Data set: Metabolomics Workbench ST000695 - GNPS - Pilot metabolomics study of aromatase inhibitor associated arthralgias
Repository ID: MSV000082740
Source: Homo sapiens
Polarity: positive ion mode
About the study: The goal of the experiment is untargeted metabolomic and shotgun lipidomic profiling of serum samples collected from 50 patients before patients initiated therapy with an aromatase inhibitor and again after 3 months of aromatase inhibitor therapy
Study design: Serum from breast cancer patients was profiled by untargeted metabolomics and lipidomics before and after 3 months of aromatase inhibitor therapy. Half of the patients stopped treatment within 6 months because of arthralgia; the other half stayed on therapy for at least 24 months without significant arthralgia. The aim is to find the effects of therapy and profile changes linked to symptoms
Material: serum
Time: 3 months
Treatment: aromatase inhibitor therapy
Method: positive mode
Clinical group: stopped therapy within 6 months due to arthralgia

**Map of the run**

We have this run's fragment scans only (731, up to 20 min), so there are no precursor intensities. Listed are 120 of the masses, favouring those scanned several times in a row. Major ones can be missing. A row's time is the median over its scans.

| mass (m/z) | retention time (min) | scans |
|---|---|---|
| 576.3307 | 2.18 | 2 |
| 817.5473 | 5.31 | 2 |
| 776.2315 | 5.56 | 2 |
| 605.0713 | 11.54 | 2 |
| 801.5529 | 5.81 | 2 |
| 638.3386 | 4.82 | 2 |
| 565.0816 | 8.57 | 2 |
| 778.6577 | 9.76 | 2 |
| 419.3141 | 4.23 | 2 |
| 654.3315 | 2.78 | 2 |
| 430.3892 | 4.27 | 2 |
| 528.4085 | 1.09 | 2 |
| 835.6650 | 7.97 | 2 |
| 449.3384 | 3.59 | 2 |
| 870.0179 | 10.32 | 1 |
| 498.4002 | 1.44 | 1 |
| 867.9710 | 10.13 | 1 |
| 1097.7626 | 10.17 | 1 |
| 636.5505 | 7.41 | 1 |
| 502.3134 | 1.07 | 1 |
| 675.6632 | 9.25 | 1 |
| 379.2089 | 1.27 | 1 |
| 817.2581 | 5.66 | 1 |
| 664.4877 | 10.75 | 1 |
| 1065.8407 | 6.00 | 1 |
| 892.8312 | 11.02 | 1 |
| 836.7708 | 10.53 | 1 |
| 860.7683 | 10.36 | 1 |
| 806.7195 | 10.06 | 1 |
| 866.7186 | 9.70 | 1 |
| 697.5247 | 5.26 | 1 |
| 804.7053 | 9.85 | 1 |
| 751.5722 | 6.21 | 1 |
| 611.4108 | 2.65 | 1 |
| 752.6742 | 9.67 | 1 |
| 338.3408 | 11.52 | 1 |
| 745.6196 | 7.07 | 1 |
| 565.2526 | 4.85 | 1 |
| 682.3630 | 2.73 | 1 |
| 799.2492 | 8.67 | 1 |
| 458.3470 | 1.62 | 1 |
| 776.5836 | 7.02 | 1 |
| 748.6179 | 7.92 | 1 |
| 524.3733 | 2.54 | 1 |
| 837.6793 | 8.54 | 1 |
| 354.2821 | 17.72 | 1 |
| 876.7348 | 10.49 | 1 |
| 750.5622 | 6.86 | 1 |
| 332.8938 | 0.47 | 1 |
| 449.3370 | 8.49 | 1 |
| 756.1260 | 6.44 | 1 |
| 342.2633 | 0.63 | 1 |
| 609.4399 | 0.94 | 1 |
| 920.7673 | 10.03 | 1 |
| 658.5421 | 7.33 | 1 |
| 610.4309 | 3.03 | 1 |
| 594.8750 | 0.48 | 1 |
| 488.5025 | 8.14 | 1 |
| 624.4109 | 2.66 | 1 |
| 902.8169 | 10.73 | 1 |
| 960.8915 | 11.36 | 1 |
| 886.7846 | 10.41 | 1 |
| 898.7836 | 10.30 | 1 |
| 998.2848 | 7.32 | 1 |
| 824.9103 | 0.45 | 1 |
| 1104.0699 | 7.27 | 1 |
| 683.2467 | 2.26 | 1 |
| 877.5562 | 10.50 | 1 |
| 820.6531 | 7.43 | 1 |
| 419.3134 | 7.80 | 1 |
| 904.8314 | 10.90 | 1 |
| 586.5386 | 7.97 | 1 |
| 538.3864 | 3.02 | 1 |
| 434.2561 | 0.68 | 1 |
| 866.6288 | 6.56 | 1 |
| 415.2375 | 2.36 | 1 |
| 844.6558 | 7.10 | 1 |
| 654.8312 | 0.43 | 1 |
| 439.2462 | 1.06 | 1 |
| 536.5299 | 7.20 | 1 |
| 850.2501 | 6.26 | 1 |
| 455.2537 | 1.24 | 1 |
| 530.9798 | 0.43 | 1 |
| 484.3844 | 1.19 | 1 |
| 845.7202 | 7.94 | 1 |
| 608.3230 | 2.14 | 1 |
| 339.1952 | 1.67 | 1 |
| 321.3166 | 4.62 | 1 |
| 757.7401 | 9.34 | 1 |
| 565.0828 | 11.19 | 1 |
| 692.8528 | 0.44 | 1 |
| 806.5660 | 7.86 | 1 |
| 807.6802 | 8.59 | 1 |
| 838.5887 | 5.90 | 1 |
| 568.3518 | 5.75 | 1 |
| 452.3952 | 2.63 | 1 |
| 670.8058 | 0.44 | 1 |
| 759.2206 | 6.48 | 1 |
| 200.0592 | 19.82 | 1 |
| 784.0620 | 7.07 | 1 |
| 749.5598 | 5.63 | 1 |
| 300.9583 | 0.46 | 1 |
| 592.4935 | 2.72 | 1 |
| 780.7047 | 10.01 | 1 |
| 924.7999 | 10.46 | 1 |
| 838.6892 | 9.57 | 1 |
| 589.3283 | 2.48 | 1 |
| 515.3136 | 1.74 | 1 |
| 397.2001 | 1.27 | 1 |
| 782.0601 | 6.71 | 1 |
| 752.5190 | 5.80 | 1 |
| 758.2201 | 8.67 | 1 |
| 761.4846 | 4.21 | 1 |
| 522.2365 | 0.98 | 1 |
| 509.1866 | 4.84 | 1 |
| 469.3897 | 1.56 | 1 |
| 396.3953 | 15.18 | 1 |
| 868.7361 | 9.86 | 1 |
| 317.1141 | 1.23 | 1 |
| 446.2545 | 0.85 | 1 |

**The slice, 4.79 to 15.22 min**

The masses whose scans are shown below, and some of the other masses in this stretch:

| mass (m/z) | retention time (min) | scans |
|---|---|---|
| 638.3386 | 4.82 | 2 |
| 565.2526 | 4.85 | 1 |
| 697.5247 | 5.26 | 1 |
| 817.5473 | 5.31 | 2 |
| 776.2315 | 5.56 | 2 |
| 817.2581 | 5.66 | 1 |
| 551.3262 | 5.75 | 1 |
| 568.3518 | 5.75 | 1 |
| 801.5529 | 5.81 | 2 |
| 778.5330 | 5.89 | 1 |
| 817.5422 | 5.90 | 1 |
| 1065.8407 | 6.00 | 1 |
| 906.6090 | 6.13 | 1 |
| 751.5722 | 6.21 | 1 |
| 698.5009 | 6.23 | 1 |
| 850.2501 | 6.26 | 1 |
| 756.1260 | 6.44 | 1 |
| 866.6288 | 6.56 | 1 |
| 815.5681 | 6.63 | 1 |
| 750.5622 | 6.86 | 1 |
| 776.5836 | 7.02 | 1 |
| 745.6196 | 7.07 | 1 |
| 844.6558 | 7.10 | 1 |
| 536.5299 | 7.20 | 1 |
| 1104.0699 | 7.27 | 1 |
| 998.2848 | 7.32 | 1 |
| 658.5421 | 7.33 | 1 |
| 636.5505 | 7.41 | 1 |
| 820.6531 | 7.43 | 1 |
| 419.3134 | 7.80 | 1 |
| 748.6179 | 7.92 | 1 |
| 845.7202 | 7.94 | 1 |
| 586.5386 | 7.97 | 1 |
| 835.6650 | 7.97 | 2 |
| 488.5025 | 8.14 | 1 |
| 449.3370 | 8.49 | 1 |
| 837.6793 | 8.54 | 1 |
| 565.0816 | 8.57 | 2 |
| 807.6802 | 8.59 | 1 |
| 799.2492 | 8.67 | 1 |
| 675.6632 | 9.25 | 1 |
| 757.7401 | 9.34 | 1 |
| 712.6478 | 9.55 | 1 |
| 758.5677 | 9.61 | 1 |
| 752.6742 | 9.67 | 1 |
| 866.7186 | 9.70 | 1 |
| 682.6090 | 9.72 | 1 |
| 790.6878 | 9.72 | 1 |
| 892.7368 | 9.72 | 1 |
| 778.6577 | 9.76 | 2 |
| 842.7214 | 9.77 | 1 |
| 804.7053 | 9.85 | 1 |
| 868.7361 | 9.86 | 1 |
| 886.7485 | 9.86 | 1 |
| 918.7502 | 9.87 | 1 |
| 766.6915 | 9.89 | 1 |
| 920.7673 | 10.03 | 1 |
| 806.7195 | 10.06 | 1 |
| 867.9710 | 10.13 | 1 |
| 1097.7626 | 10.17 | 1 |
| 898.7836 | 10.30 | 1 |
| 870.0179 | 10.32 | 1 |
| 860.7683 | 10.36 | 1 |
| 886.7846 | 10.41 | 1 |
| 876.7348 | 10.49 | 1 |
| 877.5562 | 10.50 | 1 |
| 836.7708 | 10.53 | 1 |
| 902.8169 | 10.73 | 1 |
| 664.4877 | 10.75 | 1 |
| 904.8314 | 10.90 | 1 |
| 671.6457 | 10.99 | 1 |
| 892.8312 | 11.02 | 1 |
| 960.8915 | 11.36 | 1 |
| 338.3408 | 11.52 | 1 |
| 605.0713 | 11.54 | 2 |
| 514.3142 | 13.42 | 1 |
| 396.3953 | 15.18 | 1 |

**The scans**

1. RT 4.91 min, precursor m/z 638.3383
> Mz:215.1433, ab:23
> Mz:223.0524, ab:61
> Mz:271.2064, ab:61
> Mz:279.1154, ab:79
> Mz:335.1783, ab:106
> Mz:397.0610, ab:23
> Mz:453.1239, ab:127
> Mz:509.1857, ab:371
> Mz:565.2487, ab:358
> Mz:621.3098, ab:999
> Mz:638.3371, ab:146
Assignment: Ion formula probably C33H54NO7P2+.
Possible structures for C33H50O7P2 [M+NH4]+ (probability):
  CC(C)(C)c1ccc(OP2OCC3(CO2)COP(=O)(Oc2ccc(C(C)(C)C)cc2C(C)(C)C)OC3)c(C(C)(C)C)c1 0.39
  other 0.61
Peak formulas, by exact mass:
  638.3371 C33H54NO7P2+ (precursor)
  621.3098 C33H51O7P2+ (NH3 lost)
  565.2487 C29H43O7P2+ (C4H11N lost)
  509.1857 C25H35O7P2+
  453.1239 C21H27O7P2+
  271.2064 C19H27O+
  223.0524 C11H12O3P+

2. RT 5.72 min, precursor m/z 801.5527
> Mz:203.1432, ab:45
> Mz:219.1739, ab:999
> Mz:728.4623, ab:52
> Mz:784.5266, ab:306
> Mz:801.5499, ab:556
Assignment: [M+NH4]+ of C48H69N3O6; best candidate, uncertain: Irganox 3114, CC(C)(C)c1cc(Cn2c(=O)n(Cc3cc(C(C)(C)C)c(O)c(C(C)(C)C)c3)c(=O)n(Cc3cc(C(C)(C)C)c(O)c(C(C)(C)C)c3)c2=O)cc(C(C)(C)C)c1O. Likely class: Benzene and substituted derivatives.
Possible structures for C48H69N3O6 [M+NH4]+ (probability):
  Irganox 3114, CC(C)(C)c1cc(Cn2c(=O)n(Cc3cc(C(C)(C)C)c(O)c(C(C)(C)C)c3)c(=O)n(Cc3cc(C(C)(C)C)c(O)c(C(C)(C)C)c3)c2=O)cc(C(C)(C)C)c1O 0.66
  other 0.34
Peak formulas, by exact mass:
  801.5499 C48H73N4O6+ (precursor)
  784.5266 C48H70N3O6+ (NH3 lost)
  728.4623 C44H62N3O6+ (C4H11N lost)
  219.1739 C15H23O+
  203.1432 C14H19O+

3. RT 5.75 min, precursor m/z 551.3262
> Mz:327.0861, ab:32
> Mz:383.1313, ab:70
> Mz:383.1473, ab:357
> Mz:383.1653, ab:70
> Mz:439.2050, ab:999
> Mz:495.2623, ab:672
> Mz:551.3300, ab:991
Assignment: Ion formula C34H48O4P+; adduct and structure open. A better scan would help confirm this.

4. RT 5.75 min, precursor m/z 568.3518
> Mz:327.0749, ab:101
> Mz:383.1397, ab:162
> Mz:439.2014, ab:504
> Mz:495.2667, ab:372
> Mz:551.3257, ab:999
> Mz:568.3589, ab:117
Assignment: C34H51NO4P+; most likely C34H47O4P as [M+NH4]+. No structure assigned.
Possible structures for C34H47O4P [M+NH4]+ (probability):
  bis(2,4-ditert-butylphenyl) phenyl phosphate, CC(C)(C)c1ccc(OP(=O)(Oc2ccccc2)Oc2ccc(C(C)(C)C)cc2C(C)(C)C)c(C(C)(C)C)c1 0.22
  CC(C)(C)c1ccc(OP(=O)(Oc2ccc(C(C)(C)C)cc2)Oc2ccc(C(C)(C)C)cc2C(C)(C)C)cc1 (in silico) 0.12
  other 0.66
Peak formulas, by exact mass:
  568.3589 C34H51NO4P+ (precursor)
  551.3257 C34H48O4P+ (NH3 lost)
  495.2667 C30H40O4P+ (C4H11N lost)
  439.2014 C26H32O4P+
  383.1397 C22H24O4P+

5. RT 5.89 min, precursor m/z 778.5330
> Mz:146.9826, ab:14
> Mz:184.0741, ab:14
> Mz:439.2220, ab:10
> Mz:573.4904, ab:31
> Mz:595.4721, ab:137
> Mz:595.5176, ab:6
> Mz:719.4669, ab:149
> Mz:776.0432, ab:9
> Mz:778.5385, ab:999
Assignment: Ion formula probably C42H78NNaO8P+.
Peak formulas, by exact mass:
  778.5385 C42H78NNaO8P+ (precursor)
  719.4669 C39H69NaO8P+ (C3H9N lost)
  573.4904 C37H65O4+
  146.9826 C2H5NaO4P+

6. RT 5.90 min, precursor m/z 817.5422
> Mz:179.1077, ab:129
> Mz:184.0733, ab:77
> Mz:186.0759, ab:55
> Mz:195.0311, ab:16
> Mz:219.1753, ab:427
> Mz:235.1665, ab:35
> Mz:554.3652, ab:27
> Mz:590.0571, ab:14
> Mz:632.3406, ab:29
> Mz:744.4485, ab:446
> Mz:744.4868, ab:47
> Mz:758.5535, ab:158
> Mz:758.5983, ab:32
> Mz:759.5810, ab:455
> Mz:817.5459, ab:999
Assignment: Ion formula probably C48H73N4O7+. A better scan would help confirm this.

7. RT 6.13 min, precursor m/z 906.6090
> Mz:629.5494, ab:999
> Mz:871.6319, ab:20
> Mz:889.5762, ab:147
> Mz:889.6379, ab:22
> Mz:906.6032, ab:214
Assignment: C47H89NO13P+; most likely C47H85O13P as [M+NH4]+. No structure assigned.
Peak formulas, by exact mass:
  906.6032 C47H89NO13P+ (precursor)
  889.5762 C47H86O13P+ (NH3 lost)
  629.5494 C41H73O4+

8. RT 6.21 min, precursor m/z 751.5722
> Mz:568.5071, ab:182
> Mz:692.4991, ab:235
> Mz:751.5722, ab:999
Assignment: Lipid SM 36:2;O2 (C41H81N2O6P, [M+Na]+); chains and positions are not fixed.
Peak formulas, by exact mass:
  751.5722 C41H81N2NaO6P+ (precursor)
  692.4991 C38H72NNaO6P+ (C3H9N lost)

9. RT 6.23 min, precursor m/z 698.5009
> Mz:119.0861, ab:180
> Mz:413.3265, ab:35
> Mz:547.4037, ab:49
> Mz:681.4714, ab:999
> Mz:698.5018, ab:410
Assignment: Ion formula probably C42H68NO7+.
Possible structures for C42H64O7 [M+NH4]+ (probability):
  CCCCCCCCCCCCCCCCCC(=O)OCC(O)C1OC(c2ccc(C)c(C)c2)OC2COC(c3ccc(C)c(C)c3)OC21 0.14
  other 0.86
Peak formulas, by exact mass:
  698.5018 C42H68NO7+ (precursor)
  681.4714 C42H65O7+ (NH3 lost)
  119.0861 C9H11+

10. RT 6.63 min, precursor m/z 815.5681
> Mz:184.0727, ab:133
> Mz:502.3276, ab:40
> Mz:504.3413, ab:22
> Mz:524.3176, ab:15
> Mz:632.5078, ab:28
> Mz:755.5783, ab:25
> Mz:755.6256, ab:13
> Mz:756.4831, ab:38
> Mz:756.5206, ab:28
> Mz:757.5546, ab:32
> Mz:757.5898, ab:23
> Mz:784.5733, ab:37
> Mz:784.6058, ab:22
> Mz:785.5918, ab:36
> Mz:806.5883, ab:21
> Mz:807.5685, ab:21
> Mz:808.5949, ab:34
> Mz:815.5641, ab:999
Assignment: Ion formula probably C47H80N2O7P+. Another ion of the same compound would help confirm this.
Peak formulas, by exact mass:
  815.5641 C47H80N2O7P+ (precursor)
  757.5546 C46H78O6P+ (CH2N2O lost)
  756.5206 C44H73N2O6P+•
  504.3413 C26H51NO6P+
  502.3276 C26H49NO6P+
  184.0727 C5H15NO4P+

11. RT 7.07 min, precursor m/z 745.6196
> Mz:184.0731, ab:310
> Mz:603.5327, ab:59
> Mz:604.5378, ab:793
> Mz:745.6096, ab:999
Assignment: Ion formula C42H86N2O6P+; adduct and structure open.

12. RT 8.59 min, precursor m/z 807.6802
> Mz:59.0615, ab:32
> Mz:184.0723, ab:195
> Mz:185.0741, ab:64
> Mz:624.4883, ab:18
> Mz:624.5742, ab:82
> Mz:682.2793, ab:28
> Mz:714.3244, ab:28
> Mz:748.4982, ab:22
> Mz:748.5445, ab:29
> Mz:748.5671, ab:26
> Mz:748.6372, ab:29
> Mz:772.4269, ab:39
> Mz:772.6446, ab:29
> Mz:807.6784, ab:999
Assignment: Mass differences fit H2O + NH3 to 772.6446. Fragments with one fitting formula: 59.0615 C2H7N2+.

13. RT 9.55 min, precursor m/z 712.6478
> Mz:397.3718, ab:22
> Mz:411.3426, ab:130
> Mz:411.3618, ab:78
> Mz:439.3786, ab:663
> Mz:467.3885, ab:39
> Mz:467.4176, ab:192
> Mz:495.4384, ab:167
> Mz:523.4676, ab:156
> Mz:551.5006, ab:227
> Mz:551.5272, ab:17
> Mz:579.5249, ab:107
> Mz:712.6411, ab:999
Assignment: [M+NH4]+ of TG 40:0, C43H82O6 (rule-based lipid annotation).
Peak formulas, by exact mass:
  712.6411 C43H86NO6+ (precursor)
  551.5006 C35H67O4+
  495.4384 C31H59O4+
  439.3786 C27H51O4+

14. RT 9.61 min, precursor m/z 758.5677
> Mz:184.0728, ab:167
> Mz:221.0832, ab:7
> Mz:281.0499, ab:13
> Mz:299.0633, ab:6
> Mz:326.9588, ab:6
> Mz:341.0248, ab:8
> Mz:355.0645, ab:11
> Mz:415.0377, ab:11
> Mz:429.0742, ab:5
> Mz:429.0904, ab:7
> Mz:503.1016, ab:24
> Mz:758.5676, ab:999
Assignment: PC 34:2, C42H80NO8P, [M+H]+; phosphatidylcholine by its class-specific fragments. Sum composition; the individual chains are not resolved.
Peak formulas, by exact mass:
  758.5676 C42H81NO8P+ (precursor)
  184.0728 C5H15NO4P+

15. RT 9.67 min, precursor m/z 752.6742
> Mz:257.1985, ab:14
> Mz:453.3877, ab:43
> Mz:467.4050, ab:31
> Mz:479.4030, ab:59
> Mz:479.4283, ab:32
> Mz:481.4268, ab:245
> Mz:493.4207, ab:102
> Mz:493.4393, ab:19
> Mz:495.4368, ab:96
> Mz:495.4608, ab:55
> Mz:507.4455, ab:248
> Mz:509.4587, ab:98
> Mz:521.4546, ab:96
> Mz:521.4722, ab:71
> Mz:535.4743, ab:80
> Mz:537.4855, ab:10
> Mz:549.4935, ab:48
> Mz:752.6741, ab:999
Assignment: Lipid: TG 43:1 (C46H86O6, [M+NH4]+).
Peak formulas, by exact mass:
  752.6741 C46H90NO6+ (precursor)
  537.4855 C34H65O4+
  535.4743 C34H63O4+
  521.4546 C33H61O4+
  509.4587 C32H61O4+
  481.4268 C30H57O4+

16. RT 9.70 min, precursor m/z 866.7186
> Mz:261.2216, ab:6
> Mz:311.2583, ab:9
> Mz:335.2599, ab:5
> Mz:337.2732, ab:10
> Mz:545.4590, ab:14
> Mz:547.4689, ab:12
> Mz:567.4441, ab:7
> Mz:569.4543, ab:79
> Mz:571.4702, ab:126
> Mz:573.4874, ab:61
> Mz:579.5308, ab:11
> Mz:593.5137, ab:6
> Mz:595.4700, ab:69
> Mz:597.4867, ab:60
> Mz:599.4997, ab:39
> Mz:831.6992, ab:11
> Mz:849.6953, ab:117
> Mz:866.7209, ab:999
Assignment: triacylglycerol; TG 52:7; C55H92O6; [M+NH4]+.
Peak formulas, by exact mass:
  866.7209 C55H96NO6+ (precursor)
  849.6953 C55H93O6+ (NH3 lost)
  599.4997 C39H67O4+
  597.4867 C39H65O4+
  595.4700 C39H63O4+
  593.5137 C37H69O5+
  579.5308 C37H71O4+
  573.4874 C37H65O4+
  571.4702 C37H63O4+
  569.4543 C37H61O4+
  567.4441 C37H59O4+
  547.4689 C35H63O4+
  545.4590 C35H61O4+
  337.2732 C21H37O3+
  335.2599 C21H35O3+
  311.2583 C19H35O3+
  261.2216 C18H29O+

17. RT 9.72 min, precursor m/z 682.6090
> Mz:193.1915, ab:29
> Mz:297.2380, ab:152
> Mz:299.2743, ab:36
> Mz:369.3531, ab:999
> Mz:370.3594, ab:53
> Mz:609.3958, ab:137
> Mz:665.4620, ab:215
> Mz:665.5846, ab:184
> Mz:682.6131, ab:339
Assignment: Lipid CE 18:2;O (C45H76O3, [M+NH4]+); chains and positions are not fixed.
Peak formulas, by exact mass:
  682.6131 C45H80NO3+ (precursor)
  665.5846 C45H77O3+ (NH3 lost)
  369.3531 C27H45+

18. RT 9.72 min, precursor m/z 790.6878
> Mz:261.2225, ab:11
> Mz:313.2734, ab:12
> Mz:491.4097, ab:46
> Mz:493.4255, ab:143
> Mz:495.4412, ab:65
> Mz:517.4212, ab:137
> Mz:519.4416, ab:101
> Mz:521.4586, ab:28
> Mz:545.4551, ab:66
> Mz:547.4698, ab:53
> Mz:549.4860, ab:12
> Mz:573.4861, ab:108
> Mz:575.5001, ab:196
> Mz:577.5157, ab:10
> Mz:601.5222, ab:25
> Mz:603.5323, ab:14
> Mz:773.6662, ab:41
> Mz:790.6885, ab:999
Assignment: Lipid: TG 46:3 (C49H88O6, [M+NH4]+).
Peak formulas, by exact mass:
  790.6885 C49H92NO6+ (precursor)
  773.6662 C49H89O6+ (NH3 lost)
  603.5323 C39H71O4+
  601.5222 C39H69O4+
  577.5157 C37H69O4+
  575.5001 C37H67O4+
  573.4861 C37H65O4+
  549.4860 C35H65O4+
  547.4698 C35H63O4+
  545.4551 C35H61O4+
  521.4586 C33H61O4+
  519.4416 C33H59O4+
  495.4412 C31H59O4+
  493.4255 C31H57O4+
  491.4097 C31H55O4+
  313.2734 C19H37O3+
  261.2225 C18H29O+

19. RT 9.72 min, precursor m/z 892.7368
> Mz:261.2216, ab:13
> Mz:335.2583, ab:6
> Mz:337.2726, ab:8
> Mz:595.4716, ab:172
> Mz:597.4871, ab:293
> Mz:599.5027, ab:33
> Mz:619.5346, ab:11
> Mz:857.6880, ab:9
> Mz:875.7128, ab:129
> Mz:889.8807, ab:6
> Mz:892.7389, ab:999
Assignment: Level 3: TG 54:8 | C57H94O6 | [M+NH4]+.
Peak formulas, by exact mass:
  892.7389 C57H98NO6+ (precursor)
  875.7128 C57H95O6+ (NH3 lost)
  599.5027 C39H67O4+
  597.4871 C39H65O4+
  595.4716 C39H63O4+
  261.2216 C18H29O+

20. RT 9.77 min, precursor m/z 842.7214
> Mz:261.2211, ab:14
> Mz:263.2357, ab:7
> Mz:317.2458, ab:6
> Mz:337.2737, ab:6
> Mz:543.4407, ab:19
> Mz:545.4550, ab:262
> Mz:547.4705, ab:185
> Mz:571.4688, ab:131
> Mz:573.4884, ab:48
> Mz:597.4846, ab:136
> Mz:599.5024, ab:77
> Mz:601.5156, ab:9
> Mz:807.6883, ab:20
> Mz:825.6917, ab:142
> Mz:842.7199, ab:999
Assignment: Lipid: TG 50:5 (C53H92O6, [M+NH4]+).
Peak formulas, by exact mass:
  842.7199 C53H96NO6+ (precursor)
  825.6917 C53H93O6+ (NH3 lost)
  807.6883 C53H91O5+ (H2O + NH3 lost)
  599.5024 C39H67O4+
  597.4846 C39H65O4+
  573.4884 C37H65O4+
  571.4688 C37H63O4+
  547.4705 C35H63O4+
  545.4550 C35H61O4+
  543.4407 C35H59O4+
  261.2211 C18H29O+

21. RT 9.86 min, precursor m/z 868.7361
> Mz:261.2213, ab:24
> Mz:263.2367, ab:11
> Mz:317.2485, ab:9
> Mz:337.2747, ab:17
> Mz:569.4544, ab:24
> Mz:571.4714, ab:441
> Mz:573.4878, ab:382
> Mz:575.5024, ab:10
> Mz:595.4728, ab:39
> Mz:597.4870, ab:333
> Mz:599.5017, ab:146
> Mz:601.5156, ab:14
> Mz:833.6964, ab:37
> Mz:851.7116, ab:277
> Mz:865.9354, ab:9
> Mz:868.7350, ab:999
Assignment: triacylglycerol; TG 52:6; C55H94O6; [M+NH4]+.
Peak formulas, by exact mass:
  868.7350 C55H98NO6+ (precursor)
  851.7116 C55H95O6+ (NH3 lost)
  833.6964 C55H93O5+ (H2O + NH3 lost)
  599.5017 C39H67O4+
  597.4870 C39H65O4+
  595.4728 C39H63O4+
  573.4878 C37H65O4+
  571.4714 C37H63O4+
  569.4544 C37H61O4+
  261.2213 C18H29O+

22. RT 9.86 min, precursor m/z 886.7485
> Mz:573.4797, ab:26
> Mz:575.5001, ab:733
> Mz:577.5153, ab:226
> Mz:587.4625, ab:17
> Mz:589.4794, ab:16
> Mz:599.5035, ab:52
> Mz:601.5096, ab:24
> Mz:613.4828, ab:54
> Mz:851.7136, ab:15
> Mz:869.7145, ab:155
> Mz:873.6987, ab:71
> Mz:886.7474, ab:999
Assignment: Ion formula probably C55H100NO7+.
Peak formulas, by exact mass:
  886.7474 C55H100NO7+ (precursor)
  613.4828 C39H65O5+
  599.5035 C39H67O4+
  577.5153 C37H69O4+
  575.5001 C37H67O4+

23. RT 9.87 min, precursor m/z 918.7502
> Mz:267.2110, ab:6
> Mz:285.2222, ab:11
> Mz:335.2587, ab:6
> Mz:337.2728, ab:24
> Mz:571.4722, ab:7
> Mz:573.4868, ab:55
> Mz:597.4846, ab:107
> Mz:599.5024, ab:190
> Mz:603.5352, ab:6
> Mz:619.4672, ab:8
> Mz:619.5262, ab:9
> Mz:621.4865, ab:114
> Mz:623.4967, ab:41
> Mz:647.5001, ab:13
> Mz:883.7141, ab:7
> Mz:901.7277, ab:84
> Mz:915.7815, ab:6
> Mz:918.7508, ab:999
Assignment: [M+NH4]+ of TG 56:9, C59H96O6 (rule-based lipid annotation).
Peak formulas, by exact mass:
  918.7508 C59H100NO6+ (precursor)
  901.7277 C59H97O6+ (NH3 lost)
  647.5001 C43H67O4+
  621.4865 C41H65O4+
  619.5262 C39H71O5+
  599.5024 C39H67O4+
  597.4846 C39H65O4+
  573.4868 C37H65O4+
  337.2728 C21H37O3+
  285.2222 C20H29O+

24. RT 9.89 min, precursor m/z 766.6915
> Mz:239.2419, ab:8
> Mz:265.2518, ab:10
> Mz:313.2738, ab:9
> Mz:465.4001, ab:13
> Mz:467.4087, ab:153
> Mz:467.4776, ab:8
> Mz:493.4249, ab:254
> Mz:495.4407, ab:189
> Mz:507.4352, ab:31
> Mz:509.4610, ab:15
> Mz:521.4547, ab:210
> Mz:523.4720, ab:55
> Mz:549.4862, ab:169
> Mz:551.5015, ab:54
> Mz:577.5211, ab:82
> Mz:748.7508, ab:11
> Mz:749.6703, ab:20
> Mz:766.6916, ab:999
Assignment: Level 3: TG 44:1 | C47H88O6 | [M+NH4]+.
Peak formulas, by exact mass:
  766.6916 C47H92NO6+ (precursor)
  749.6703 C47H89O6+ (NH3 lost)
  577.5211 C37H69O4+
  551.5015 C35H67O4+
  549.4862 C35H65O4+
  523.4720 C33H63O4+
  521.4547 C33H61O4+
  495.4407 C31H59O4+
  493.4249 C31H57O4+
  467.4087 C29H55O4+

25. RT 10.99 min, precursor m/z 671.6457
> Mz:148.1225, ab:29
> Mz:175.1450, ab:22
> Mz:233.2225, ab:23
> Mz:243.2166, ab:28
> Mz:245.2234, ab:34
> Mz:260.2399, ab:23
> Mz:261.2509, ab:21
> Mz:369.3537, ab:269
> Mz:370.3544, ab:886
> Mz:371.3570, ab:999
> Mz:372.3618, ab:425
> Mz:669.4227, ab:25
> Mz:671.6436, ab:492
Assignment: Formula candidates: C44H83N2O2+, score 0.46.

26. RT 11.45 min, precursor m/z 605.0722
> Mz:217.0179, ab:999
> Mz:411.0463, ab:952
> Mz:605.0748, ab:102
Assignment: Formula candidates: C21H21N2O19+, score 0.11.

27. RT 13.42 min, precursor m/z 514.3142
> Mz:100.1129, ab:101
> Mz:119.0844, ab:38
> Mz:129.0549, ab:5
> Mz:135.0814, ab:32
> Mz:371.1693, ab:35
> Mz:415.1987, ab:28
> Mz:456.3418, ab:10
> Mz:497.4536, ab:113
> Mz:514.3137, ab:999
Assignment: Fragments with one fitting formula: 135.0814 C9H11O+, 100.1129 C6H14N+.

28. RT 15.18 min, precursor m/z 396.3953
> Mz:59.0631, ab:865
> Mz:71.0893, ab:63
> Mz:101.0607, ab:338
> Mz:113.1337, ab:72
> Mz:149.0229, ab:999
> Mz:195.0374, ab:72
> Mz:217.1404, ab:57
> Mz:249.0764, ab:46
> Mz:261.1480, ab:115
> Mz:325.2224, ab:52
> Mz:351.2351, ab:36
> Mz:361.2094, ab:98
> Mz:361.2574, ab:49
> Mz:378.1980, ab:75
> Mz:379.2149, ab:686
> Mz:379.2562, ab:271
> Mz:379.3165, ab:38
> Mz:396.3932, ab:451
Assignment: Fragments with one fitting formula: 113.1337 C8H17+, 101.0607 C5H9O2+.

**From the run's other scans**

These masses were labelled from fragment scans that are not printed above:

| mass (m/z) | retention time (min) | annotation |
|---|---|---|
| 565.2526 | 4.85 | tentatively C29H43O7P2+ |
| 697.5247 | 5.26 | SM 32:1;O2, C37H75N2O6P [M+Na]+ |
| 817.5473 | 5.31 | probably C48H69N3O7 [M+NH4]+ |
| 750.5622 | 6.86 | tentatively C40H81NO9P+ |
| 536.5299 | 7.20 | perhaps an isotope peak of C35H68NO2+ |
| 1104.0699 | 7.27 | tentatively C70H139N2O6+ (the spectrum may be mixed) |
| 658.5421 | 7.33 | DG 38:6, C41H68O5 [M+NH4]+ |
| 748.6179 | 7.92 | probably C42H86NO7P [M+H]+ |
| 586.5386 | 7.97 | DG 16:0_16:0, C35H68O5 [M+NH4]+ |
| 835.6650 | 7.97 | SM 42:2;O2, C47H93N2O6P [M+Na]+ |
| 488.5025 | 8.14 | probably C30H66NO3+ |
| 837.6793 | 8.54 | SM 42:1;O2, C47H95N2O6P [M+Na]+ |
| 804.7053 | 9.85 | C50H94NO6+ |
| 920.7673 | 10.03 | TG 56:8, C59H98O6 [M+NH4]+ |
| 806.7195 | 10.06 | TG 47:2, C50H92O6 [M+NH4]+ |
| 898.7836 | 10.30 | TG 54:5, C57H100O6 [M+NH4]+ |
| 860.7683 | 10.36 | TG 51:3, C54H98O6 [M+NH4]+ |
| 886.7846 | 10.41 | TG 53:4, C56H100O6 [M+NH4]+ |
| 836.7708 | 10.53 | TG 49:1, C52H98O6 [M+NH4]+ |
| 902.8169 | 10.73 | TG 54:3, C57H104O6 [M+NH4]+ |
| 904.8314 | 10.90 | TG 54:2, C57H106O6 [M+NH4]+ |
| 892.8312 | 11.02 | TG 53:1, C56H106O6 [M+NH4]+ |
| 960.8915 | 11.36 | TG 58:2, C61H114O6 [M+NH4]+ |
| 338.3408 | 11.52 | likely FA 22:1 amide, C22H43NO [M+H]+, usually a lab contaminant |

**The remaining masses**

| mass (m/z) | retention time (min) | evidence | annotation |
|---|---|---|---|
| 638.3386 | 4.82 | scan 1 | tentatively C33H54NO7P2+ |
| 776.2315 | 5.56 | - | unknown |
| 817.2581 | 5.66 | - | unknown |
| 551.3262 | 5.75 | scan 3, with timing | probably [M+H]+ of the molecule that gives 568.3518 (C34H47O4P) |
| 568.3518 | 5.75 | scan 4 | probably C34H47O4P [M+NH4]+ |
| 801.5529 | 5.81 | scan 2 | tentatively Irganox 3114, C48H69N3O6 [M+NH4]+, usually a lab contaminant |
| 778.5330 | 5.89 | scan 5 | tentatively C42H78NNaO8P+ |
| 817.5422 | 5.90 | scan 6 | tentatively C48H73N4O7+ |
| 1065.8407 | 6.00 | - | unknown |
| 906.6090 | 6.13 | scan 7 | probably C47H85O13P [M+NH4]+ |
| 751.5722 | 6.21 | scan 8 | SM 36:2;O2, C41H81N2O6P [M+Na]+ |
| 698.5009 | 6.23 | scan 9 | tentatively C42H68NO7+ |
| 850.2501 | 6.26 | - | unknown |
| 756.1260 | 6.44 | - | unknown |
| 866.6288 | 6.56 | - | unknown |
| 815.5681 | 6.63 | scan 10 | tentatively C47H80N2O7P+ |
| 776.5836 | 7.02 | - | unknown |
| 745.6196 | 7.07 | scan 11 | probably C42H86N2O6P+ |
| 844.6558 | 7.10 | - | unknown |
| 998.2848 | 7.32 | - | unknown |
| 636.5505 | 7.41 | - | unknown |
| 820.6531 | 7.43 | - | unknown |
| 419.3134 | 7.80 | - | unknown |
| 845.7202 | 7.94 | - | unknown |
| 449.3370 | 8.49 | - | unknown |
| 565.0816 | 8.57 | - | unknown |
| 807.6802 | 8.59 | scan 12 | unknown |
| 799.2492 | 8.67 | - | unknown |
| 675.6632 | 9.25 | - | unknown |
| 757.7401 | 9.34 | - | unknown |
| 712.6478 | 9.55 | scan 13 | TG 40:0, C43H82O6 [M+NH4]+ |
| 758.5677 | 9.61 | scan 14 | PC 34:2, C42H80NO8P [M+H]+ |
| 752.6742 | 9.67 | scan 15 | TG 43:1, C46H86O6 [M+NH4]+ |
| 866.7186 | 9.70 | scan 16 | TG 52:7, C55H92O6 [M+NH4]+ |
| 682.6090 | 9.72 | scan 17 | CE 18:2;O, C45H76O3 [M+NH4]+ |
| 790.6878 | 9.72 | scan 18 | TG 46:3, C49H88O6 [M+NH4]+ |
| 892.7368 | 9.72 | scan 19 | TG 54:8, C57H94O6 [M+NH4]+ |
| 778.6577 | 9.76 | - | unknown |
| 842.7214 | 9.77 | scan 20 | TG 50:5, C53H92O6 [M+NH4]+ |
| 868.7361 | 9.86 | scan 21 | TG 52:6, C55H94O6 [M+NH4]+ |
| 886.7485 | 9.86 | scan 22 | tentatively C55H100NO7+ |
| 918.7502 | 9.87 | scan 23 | TG 56:9, C59H96O6 [M+NH4]+ |
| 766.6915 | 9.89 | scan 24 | TG 44:1, C47H88O6 [M+NH4]+ |
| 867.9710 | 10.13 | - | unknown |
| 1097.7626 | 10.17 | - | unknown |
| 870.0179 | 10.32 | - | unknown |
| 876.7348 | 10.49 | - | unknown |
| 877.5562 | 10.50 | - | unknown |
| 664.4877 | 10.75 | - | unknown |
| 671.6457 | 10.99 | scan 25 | unknown |
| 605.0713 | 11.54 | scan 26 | unknown |
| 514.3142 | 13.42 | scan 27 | unknown |
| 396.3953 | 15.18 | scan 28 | unknown |

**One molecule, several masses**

- At 5.75 min, 2 masses probably come from one molecule, C34H47O4P: 568.3518 [M+NH4]+ and 551.3262 [M+H]+.